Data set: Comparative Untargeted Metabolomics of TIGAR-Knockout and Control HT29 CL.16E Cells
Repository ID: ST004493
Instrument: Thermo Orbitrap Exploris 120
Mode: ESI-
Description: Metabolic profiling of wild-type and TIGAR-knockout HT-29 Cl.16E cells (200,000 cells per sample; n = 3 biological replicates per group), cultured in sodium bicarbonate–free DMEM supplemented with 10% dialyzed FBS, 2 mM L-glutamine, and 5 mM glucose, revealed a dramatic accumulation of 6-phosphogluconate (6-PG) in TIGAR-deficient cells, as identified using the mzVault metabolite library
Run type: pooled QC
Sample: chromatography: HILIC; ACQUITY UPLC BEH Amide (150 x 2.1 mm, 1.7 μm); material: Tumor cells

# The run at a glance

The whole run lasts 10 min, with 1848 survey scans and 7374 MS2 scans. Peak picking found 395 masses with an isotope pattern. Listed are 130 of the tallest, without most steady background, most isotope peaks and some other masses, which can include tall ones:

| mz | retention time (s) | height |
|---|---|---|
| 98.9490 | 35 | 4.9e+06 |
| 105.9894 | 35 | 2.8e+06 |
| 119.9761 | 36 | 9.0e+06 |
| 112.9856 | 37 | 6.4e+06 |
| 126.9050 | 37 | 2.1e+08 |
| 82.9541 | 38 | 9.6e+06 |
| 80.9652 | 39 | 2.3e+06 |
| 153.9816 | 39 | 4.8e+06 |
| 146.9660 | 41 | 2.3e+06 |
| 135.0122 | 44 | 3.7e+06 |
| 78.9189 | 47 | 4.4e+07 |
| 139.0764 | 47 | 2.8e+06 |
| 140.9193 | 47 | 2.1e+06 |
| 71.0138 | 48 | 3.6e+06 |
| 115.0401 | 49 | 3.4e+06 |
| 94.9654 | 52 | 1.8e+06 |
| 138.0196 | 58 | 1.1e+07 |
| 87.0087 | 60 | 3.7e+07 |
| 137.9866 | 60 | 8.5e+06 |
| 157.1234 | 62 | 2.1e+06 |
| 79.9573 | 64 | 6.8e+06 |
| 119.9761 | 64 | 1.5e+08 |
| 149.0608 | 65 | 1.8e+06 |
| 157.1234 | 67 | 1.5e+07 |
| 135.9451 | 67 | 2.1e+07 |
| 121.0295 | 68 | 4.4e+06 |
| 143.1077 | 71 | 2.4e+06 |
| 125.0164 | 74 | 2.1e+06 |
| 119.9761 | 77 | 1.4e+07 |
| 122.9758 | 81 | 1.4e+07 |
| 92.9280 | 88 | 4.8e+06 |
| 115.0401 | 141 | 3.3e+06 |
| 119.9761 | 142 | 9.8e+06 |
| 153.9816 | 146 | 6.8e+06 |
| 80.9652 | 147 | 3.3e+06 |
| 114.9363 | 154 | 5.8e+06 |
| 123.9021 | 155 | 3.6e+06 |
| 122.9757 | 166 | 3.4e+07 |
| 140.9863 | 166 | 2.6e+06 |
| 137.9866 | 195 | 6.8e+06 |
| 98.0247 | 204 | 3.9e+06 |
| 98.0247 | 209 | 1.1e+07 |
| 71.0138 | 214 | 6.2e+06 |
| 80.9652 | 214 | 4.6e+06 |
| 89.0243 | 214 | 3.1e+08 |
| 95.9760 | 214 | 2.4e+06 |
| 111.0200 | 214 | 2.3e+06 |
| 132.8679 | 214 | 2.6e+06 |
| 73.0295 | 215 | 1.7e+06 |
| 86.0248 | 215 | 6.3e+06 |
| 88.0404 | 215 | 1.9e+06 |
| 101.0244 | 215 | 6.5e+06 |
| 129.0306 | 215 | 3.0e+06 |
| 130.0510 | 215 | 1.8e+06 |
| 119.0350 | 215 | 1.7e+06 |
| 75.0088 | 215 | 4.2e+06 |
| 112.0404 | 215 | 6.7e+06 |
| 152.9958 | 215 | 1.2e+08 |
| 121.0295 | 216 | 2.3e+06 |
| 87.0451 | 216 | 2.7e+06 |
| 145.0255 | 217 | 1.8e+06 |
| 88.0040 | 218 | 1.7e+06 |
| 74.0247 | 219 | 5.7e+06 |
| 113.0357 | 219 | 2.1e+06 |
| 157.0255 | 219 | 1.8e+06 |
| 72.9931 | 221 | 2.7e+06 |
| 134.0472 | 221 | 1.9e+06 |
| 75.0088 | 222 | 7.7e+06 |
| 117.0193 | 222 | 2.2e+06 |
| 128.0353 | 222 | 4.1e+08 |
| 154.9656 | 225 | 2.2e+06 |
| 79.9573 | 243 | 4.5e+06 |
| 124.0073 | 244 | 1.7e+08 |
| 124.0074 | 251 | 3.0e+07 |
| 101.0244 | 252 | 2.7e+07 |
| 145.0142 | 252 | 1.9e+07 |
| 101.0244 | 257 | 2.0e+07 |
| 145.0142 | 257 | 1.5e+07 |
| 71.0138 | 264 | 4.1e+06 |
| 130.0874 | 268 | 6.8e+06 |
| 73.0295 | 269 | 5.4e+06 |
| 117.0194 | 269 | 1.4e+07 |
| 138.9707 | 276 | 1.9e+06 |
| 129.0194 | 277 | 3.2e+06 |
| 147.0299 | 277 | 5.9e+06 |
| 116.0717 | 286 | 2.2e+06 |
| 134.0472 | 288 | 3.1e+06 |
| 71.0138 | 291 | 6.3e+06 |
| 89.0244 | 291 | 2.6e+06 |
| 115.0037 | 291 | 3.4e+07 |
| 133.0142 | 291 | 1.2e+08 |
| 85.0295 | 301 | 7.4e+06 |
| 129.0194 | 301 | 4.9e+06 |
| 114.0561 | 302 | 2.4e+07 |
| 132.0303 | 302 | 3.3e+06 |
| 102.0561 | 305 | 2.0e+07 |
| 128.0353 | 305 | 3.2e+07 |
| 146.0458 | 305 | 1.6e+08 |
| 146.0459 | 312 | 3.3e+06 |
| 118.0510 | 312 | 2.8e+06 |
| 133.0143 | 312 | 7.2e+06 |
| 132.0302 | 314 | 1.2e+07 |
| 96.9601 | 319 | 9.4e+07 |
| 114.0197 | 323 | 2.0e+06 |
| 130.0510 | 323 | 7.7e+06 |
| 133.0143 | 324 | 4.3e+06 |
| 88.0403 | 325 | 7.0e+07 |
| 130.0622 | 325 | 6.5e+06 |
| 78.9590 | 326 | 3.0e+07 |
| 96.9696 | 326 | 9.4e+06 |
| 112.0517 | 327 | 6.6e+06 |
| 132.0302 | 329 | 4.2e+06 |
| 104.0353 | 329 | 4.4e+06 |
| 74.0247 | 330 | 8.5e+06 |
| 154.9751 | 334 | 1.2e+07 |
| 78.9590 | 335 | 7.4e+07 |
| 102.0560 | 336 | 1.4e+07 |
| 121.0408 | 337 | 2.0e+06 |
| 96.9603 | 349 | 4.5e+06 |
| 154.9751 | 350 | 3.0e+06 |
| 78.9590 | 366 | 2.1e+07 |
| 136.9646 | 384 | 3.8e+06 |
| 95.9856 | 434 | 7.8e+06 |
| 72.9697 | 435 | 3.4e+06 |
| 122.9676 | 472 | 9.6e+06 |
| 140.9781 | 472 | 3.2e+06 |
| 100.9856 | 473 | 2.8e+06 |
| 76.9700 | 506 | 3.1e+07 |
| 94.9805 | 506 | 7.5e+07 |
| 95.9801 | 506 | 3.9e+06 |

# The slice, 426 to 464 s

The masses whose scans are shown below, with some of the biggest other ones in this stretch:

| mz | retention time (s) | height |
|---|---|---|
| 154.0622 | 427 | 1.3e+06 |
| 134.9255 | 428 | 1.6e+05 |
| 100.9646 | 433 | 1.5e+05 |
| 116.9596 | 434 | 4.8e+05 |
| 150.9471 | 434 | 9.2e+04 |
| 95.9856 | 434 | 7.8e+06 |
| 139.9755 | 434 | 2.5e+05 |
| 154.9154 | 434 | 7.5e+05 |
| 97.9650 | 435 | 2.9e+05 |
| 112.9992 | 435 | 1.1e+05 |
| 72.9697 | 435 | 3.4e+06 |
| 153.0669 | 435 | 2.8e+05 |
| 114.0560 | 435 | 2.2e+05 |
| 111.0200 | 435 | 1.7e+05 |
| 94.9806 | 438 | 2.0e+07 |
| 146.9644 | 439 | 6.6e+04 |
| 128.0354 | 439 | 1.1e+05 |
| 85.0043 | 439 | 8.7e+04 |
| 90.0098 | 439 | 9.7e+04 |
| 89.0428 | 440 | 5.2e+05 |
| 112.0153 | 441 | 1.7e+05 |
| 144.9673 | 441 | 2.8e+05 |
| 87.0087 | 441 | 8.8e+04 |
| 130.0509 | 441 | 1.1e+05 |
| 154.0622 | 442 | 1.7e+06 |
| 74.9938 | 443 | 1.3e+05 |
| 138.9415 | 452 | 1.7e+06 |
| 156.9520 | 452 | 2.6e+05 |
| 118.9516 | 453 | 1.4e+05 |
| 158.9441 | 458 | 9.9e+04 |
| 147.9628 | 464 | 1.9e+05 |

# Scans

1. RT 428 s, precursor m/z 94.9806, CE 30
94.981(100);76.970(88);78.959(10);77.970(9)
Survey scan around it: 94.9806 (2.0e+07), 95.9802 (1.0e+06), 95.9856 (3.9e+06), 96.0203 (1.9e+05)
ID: Reads as inorganic or metal-containing ion.

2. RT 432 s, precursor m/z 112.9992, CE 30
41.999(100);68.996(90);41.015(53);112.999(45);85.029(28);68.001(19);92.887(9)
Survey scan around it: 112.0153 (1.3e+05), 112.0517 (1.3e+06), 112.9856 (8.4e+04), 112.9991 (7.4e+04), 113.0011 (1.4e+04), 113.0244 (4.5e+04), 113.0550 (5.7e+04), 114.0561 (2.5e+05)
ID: C3HN2O3-; most likely C3H2N2O3 as [M-H]-. No structure assigned.
Peaks: 112.999 C3HN2O3- (precursor) | 68.001 C2N2O-• | 41.999 CNO- (C2HNO2 lost)
Structure candidates for C3H2N2O3 [M-H]-, most likely first: 0.20 Parabanic acid, O=C1NC(=O)C(=O)N1 | 0.05 5-imino-1,3-oxazolidine-2,4-dione, N=C1OC(=O)NC1=O | 0.75 other

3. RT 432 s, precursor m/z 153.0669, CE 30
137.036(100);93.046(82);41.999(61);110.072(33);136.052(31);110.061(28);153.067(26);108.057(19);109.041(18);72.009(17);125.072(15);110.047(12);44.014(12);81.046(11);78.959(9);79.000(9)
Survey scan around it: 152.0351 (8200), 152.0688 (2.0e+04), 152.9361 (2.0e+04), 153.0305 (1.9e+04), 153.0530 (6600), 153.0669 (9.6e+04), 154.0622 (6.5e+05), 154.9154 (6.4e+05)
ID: Ion formula C7H9N2O2-; adduct and structure open.
Peaks: 153.067 C7H9N2O2- (precursor) | 137.036 C6H5N2O2- (CH4 lost) | 125.072 C6H9N2O- (CO lost) | 110.061 C6H8NO- (HNCO lost) | 109.041 C5H5N2O- (C2H4O lost) | 93.046 C5H5N2- (C2H4O2 lost) | 81.046 C4H5N2- (C3H4O2 lost) | 72.009 C2H2NO2- (C5H7N lost) | 44.014 CH2NO- (C6H7NO lost) | 41.999 CNO- (C6H9NO lost)

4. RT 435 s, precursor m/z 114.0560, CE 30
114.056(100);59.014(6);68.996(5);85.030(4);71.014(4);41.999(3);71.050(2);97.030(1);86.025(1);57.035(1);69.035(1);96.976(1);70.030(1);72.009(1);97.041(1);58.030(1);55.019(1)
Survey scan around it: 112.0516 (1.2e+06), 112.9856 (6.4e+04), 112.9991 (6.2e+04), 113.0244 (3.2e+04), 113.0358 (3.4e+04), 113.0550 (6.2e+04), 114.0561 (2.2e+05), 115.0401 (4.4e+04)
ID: Ion formula C5H8NO2-; adduct and structure open.
Peaks: 114.056 C5H8NO2- (precursor) | 97.030 C5H5O2- (NH3 lost) | 86.025 C3H4NO2- (C2H4 lost) | 85.030 C4H5O2- (CH3N lost) | 72.009 C2H2NO2- (C3H6 lost) | 71.050 C4H7O- (HNCO lost) | 71.014 C3H3O2- (C2H5N lost) | 70.030 C3H4NO- (C2H4O lost) | 69.035 C4H5O- (CH3NO lost) | 59.014 C2H3O2- (C3H5N lost) | 58.030 C2H4NO- (C3H4O lost) | 57.035 C3H5O- (C2H3NO lost) | 55.019 C3H3O- (C2H5NO lost) | 41.999 CNO- (C4H8O lost)

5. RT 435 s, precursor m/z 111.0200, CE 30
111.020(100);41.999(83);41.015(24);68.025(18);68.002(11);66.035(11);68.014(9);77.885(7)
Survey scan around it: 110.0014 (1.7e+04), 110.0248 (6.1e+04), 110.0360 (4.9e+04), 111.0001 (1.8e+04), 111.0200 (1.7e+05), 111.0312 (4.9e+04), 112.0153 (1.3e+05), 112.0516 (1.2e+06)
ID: C4H3N2O2-; most likely C4H4N2O2 as [M-H]-. No structure assigned.
Peaks: 111.020 C4H3N2O2- (precursor) | 68.014 C3H2NO- (HNCO lost) | 68.002 C2N2O-• | 41.999 CNO- (C3H3NO lost)
Structure candidates for C4H4N2O2 [M-H]-, most likely first: 0.23 Uracil, O=c1cc[nH]c(=O)[nH]1 | 0.08 5-methylimidazole-2,4-dione, CC1=NC(=O)NC1=O | 0.69 other

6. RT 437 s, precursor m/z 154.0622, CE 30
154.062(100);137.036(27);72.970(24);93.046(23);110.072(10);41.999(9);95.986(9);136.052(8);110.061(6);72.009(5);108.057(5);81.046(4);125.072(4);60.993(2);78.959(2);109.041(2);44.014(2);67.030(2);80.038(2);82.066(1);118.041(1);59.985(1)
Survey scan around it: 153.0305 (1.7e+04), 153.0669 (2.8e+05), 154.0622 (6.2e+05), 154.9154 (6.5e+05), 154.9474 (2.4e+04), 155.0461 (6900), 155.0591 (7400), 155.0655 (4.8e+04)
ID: Ion formula C6H8N3O2-; adduct and structure open. Class: Carboxylic acids and derivatives.
Peaks: 154.062 C6H8N3O2- (precursor) | 137.036 C6H5N2O2- (NH3 lost) | 136.052 C6H6N3O- (H2O lost) | 118.041 C6H4N3- (2 H2O lost) | 110.072 C5H8N3- (CO2 lost) | 109.041 C5H5N2O- (CH3NO lost) | 108.057 C5H6N3- (CH2O2 lost) | 93.046 C5H5N2- (CH3NO2 lost) | 82.066 C5H8N- (CN2O2 lost) | 81.046 C4H5N2- (C2H3NO2 lost) | 72.009 C2H2NO2- (C4H6N2 lost) | 67.030 C3H3N2- (C3H5NO2 lost) | 44.014 CH2NO- (C5H6N2O lost) | 41.999 CNO- (C5H8N2O lost)

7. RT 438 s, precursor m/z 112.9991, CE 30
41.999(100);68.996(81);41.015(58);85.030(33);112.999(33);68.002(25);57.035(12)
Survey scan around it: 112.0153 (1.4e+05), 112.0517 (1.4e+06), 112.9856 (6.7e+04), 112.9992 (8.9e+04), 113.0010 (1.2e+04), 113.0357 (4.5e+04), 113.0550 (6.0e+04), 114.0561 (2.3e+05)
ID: C3HN2O3-; most likely C3H2N2O3 as [M-H]-. No structure assigned.
Peaks: 112.999 C3HN2O3- (precursor) | 68.002 C2N2O-• | 41.999 CNO- (C2HNO2 lost)
Structure candidates for C3H2N2O3 [M-H]-, most likely first: 0.20 Parabanic acid, O=C1NC(=O)C(=O)N1 | 0.05 5-imino-1,3-oxazolidine-2,4-dione, N=C1OC(=O)NC1=O | 0.75 other

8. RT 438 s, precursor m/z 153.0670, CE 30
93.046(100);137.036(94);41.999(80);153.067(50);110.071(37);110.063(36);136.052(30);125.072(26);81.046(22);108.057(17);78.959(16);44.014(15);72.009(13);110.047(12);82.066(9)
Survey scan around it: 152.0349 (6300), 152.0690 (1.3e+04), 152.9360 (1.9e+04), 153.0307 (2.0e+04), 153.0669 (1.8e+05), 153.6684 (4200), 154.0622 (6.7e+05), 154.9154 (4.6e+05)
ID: Ion formula C7H9N2O2-; adduct and structure open.
Peaks: 153.067 C7H9N2O2- (precursor) | 137.036 C6H5N2O2- (CH4 lost) | 125.072 C6H9N2O- (CO lost) | 93.046 C5H5N2- (C2H4O2 lost) | 82.066 C5H8N- (C2HNO2 lost) | 81.046 C4H5N2- (C3H4O2 lost) | 72.009 C2H2NO2- (C5H7N lost) | 44.014 CH2NO- (C6H7NO lost) | 41.999 CNO- (C6H9NO lost)

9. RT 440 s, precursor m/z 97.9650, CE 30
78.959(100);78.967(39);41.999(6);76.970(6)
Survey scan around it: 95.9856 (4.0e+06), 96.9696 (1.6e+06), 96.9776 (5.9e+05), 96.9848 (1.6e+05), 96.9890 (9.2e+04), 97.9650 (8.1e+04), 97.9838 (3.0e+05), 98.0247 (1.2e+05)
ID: Reads as inorganic or metal-containing ion. The spectrum may be mixed.

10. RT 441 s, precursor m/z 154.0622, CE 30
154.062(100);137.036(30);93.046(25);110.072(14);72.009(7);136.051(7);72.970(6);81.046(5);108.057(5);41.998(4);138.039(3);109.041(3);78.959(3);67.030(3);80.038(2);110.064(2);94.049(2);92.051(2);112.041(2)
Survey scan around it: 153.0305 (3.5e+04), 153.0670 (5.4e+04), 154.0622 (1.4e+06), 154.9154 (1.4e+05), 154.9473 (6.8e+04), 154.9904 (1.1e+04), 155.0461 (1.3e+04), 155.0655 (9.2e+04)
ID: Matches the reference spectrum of histidine. Formula C6H9N3O2, ion [M-H]-, structure NC(Cc1c[nH]cn1)C(=O)O. (Organic acids and derivatives > Carboxylic acids and derivatives).
Peaks: 154.062 C6H8N3O2- (precursor) | 137.036 C6H5N2O2- (NH3 lost) | 136.051 C6H6N3O- (H2O lost) | 110.072 C5H8N3- (CO2 lost) | 109.041 C5H5N2O- (CH3NO lost) | 108.057 C5H6N3- (CH2O2 lost) | 93.046 C5H5N2- (CH3NO2 lost) | 81.046 C4H5N2- (*Cc1c[nH]cn1) | 72.009 C2H2NO2- (C4H6N2 lost) | 67.030 C3H3N2- (C3H5NO2 lost) | 41.998 CNO- (C5H8N2O lost)

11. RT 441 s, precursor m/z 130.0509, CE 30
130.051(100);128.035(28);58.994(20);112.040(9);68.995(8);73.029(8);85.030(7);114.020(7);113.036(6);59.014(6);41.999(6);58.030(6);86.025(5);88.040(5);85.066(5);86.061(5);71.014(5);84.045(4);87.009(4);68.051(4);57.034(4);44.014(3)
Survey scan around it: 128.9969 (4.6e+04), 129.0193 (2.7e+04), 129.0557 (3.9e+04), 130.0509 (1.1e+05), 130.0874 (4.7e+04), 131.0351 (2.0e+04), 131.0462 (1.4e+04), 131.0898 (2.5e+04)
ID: Ion formula C5H8NO3-; adduct and structure open.
Peaks: 130.051 C5H8NO3- (precursor) | 114.020 C4H4NO3- (CH4 lost) | 112.040 C5H6NO2- (H2O lost) | 88.040 C3H6NO2- (C2H2O lost) | 87.009 C3H3O3- (C2H5N lost) | 86.061 C4H8NO- (CO2 lost) | 86.025 C3H4NO2- (C2H4O lost) | 85.030 C4H5O2- (CH3NO lost) | 84.045 C4H6NO- (CH2O2 lost) | 73.029 C3H5O2- (C2H3NO lost) | 71.014 C3H3O2- (C2H5NO lost) | 68.051 C4H6N- (CH2O3 lost) | 59.014 C2H3O2- (C3H5NO lost) | 58.030 C2H4NO- (C3H4O2 lost) | 57.034 C3H5O- (C2H3NO2 lost) | 44.014 CH2NO- (C4H6O2 lost) | 41.999 CNO- (C4H8O2 lost)

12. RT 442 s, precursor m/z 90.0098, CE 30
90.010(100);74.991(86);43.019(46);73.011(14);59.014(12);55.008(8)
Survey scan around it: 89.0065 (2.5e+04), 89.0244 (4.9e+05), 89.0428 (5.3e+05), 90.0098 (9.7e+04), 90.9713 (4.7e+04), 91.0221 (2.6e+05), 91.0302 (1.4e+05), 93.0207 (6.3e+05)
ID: No annotation.

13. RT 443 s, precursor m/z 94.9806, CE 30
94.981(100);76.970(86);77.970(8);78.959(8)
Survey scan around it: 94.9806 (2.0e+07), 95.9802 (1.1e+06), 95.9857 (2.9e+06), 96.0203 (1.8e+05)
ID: Reads as inorganic or metal-containing ion.

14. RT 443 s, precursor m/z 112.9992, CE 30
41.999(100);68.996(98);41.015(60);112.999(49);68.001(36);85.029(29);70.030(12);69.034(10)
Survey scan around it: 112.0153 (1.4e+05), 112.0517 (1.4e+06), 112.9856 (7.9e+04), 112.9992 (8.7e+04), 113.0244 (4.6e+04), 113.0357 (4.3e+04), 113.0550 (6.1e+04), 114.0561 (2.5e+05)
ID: C3HN2O3-; most likely C3H2N2O3 as [M-H]-. No structure assigned.
Peaks: 112.999 C3HN2O3- (precursor) | 68.001 C2N2O-• | 41.999 CNO- (C2HNO2 lost)
Structure candidates for C3H2N2O3 [M-H]-, most likely first: 0.20 Parabanic acid, O=C1NC(=O)C(=O)N1 | 0.05 5-imino-1,3-oxazolidine-2,4-dione, N=C1OC(=O)NC1=O | 0.75 other

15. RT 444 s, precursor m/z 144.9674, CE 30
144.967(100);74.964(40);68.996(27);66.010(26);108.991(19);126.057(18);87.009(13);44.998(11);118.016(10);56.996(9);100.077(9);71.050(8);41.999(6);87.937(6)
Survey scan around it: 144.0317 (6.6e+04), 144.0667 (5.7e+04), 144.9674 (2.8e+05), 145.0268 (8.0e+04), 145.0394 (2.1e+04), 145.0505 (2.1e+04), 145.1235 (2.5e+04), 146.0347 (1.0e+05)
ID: C3HClF3O-; most likely C3H2ClF3O as [M-H]-. No structure assigned.

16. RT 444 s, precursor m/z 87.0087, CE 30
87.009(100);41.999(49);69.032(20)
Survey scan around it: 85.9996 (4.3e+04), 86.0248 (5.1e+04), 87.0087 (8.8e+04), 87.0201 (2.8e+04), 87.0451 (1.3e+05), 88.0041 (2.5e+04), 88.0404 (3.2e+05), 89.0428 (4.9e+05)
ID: Ion formula C3H3O3-; adduct and structure open. May be an in-source fragment. The spectrum may be mixed.

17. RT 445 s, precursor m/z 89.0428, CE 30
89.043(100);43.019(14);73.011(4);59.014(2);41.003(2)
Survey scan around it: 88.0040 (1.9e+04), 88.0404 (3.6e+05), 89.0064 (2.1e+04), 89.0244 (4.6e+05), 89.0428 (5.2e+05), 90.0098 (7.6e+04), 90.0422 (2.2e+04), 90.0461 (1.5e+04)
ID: Tentative composition C4H9S-.

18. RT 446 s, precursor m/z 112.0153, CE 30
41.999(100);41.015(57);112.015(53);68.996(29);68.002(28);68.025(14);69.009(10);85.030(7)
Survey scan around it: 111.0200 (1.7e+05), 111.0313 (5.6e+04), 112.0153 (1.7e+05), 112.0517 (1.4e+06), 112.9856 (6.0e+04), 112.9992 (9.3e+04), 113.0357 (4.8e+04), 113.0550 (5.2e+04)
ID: C3H2N3O2-; most likely C3H3N3O2 as [M-H]-. No structure assigned. The spectrum may be mixed.
Peaks: 112.015 C3H2N3O2- (precursor) | 69.009 C2HN2O- (HNCO lost) | 68.002 C2N2O-• | 41.999 CNO- (C2H2N2O lost)
Structure candidates for C3H3N3O2 [M-H]-, most likely first: 0.19 2-amino-1H-imidazole-4,5-dione, NC1=NC(=O)C(=O)N1 | 0.10 1H-1,3,5-triazine-2,4-dione, O=c1nc[nH]c(=O)[nH]1 | 0.06 2H-1,2,4-triazine-3,5-dione, O=c1cn[nH]c(=O)[nH]1 | 0.65 other

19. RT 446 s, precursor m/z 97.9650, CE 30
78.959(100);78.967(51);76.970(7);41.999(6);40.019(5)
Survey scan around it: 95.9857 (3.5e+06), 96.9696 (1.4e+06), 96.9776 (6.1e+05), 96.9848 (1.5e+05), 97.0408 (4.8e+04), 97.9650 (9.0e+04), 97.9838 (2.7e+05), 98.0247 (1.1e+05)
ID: Reads as inorganic or metal-containing ion. The spectrum may be mixed.

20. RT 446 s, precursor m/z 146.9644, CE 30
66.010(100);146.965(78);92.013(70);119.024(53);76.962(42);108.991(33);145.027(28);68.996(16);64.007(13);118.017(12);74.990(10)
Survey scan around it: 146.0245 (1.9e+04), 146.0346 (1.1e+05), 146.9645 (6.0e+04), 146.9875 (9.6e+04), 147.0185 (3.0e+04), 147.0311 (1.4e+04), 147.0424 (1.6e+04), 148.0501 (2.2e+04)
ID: Tentative composition C3HClF3O-. What was isolated is the M+2 isotope of that ion. The spectrum may be mixed.

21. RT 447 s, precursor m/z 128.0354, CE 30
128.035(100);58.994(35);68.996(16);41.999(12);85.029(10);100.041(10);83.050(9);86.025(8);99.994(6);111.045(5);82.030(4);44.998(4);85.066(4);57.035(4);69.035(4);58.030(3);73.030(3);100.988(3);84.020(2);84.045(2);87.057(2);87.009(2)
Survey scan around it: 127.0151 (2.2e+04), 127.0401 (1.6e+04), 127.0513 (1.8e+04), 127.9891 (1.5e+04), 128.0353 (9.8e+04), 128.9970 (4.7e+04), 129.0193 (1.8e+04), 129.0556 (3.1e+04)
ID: Ion formula C5H6NO3-; adduct and structure open.

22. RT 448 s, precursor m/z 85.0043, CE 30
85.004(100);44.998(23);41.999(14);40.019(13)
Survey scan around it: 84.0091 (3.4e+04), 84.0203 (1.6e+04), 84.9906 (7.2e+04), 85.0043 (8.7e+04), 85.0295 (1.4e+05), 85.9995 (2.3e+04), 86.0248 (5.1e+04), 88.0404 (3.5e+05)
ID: Ion formula C2HN2O2-; adduct and structure open.
Peaks: 85.004 C2HN2O2- (precursor) | 44.998 CHO2- (CN2 lost) | 41.999 CNO- (HNCO lost)

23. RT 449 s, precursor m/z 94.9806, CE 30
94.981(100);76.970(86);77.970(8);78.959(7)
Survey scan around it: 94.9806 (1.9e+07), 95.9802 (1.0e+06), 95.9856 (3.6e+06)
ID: Reads as inorganic or metal-containing ion.

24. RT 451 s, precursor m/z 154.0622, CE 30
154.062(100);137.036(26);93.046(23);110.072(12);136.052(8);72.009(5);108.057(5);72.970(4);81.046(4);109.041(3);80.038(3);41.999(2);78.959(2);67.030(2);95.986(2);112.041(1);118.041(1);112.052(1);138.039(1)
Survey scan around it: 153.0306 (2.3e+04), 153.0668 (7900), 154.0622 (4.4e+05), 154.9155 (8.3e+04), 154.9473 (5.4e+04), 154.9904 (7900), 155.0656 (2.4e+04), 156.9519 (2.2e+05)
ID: [M-H]-, C6H9N3O2, C(N)(Cc1c[nH]cn1)C(=O)O, histidine [level 2].
Peaks: 154.062 C6H8N3O2- (precursor) | 137.036 C6H5N2O2- (NH3 lost) | 136.052 C6H6N3O- (H2O lost) | 110.072 C5H8N3- (CO2 lost) | 109.041 C5H5N2O- (CH3NO lost) | 108.057 C5H6N3- (CH2O2 lost) | 93.046 C5H5N2- (CH3NO2 lost) | 81.046 C4H5N2- (*Cc1c[nH]cn1) | 72.009 C2H2NO2- (C4H6N2 lost) | 67.030 C3H3N2- (C3H5NO2 lost) | 41.999 CNO- (C5H8N2O lost)

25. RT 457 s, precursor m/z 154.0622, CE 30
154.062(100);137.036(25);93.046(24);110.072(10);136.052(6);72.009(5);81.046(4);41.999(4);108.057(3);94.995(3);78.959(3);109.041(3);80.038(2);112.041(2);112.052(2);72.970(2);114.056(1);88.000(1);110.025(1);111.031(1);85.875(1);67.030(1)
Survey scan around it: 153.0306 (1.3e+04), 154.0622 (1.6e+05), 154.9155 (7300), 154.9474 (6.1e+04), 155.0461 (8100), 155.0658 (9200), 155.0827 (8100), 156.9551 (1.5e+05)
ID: Putatively histidine (C6H9N3O2, [M-H]-): NC(Cc1c[nH]cn1)C(=O)O.
Peaks: 154.062 C6H8N3O2- (precursor) | 137.036 C6H5N2O2- (NH3 lost) | 136.052 C6H6N3O- (H2O lost) | 110.072 C5H8N3- (CO2 lost) | 109.041 C5H5N2O- (CH3NO lost) | 108.057 C5H6N3- (CH2O2 lost) | 93.046 C5H5N2- (CH3NO2 lost) | 81.046 C4H5N2- (*Cc1c[nH]cn1) | 72.009 C2H2NO2- (C4H6N2 lost) | 67.030 C3H3N2- (C3H5NO2 lost) | 41.999 CNO- (C5H8N2O lost)

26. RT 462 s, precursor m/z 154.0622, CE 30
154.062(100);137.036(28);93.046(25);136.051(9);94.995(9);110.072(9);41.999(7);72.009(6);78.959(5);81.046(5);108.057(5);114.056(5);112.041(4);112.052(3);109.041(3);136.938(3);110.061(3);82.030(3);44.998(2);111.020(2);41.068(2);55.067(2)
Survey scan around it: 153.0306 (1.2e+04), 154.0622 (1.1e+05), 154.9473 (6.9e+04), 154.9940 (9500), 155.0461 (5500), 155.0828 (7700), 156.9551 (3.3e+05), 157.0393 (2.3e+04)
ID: [M-H]- of C6H9N3O2. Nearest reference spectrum histidine, NC(Cc1c[nH]cn1)C(=O)O; the fit is partial, so an isomer is as likely.
Peaks: 154.062 C6H8N3O2- (precursor) | 137.036 C6H5N2O2- (NH3 lost) | 136.051 C6H6N3O- (H2O lost) | 110.072 C5H8N3- (CO2 lost) | 109.041 C5H5N2O- (CH3NO lost) | 108.057 C5H6N3- (CH2O2 lost) | 93.046 C5H5N2- (CH3NO2 lost) | 81.046 C4H5N2- (C2H3NO2 lost) | 72.009 C2H2NO2- (C4H6N2 lost) | 41.999 CNO- (C5H8N2O lost)

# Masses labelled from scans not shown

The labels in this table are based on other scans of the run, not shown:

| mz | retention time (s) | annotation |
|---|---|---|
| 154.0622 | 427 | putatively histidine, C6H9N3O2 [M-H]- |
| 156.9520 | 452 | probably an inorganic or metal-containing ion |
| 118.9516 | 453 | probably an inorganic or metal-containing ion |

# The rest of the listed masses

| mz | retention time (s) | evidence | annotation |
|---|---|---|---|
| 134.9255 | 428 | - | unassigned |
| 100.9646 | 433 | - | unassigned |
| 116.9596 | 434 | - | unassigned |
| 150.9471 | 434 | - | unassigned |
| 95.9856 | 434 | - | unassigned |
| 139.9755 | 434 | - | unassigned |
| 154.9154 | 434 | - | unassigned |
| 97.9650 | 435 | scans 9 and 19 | probably an inorganic or metal-containing ion |
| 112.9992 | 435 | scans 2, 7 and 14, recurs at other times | probably C3H2N2O3 [M-H]- (perhaps background, or a peak's tail) |
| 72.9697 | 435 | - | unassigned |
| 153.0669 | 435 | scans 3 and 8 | C7H9N2O2- |
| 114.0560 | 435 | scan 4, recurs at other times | C5H8NO2- (perhaps background, or a peak's tail) |
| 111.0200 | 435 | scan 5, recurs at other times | probably C4H4N2O2 [M-H]- (perhaps background, or a peak's tail) |
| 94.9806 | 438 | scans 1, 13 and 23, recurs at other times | probably an inorganic or metal-containing ion (perhaps background, or a peak's tail) |
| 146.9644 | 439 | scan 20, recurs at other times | perhaps an isotope peak of C3HClF3O- (perhaps background, or a peak's tail) |
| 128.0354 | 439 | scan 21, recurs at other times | probably C5H6NO3- (perhaps background, or a peak's tail) |
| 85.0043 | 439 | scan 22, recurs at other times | C2HN2O2- (perhaps background, or a peak's tail) |
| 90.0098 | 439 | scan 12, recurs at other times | unassigned (perhaps background, or a peak's tail) |
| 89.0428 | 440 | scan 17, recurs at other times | tentatively C4H9S- (perhaps background, or a peak's tail) |
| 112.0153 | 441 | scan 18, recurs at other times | probably C3H3N3O2 [M-H]- (the spectrum may be mixed) (perhaps background, or a peak's tail) |
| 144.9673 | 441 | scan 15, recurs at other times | probably C3H2ClF3O [M-H]- (perhaps background, or a peak's tail) |
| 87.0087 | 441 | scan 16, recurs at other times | probably C3H3O3- (the spectrum may be mixed) (perhaps background, or a peak's tail) |
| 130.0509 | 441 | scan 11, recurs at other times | C5H8NO3- (perhaps background, or a peak's tail) |
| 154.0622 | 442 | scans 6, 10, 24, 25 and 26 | putatively histidine, C6H9N3O2 [M-H]- |
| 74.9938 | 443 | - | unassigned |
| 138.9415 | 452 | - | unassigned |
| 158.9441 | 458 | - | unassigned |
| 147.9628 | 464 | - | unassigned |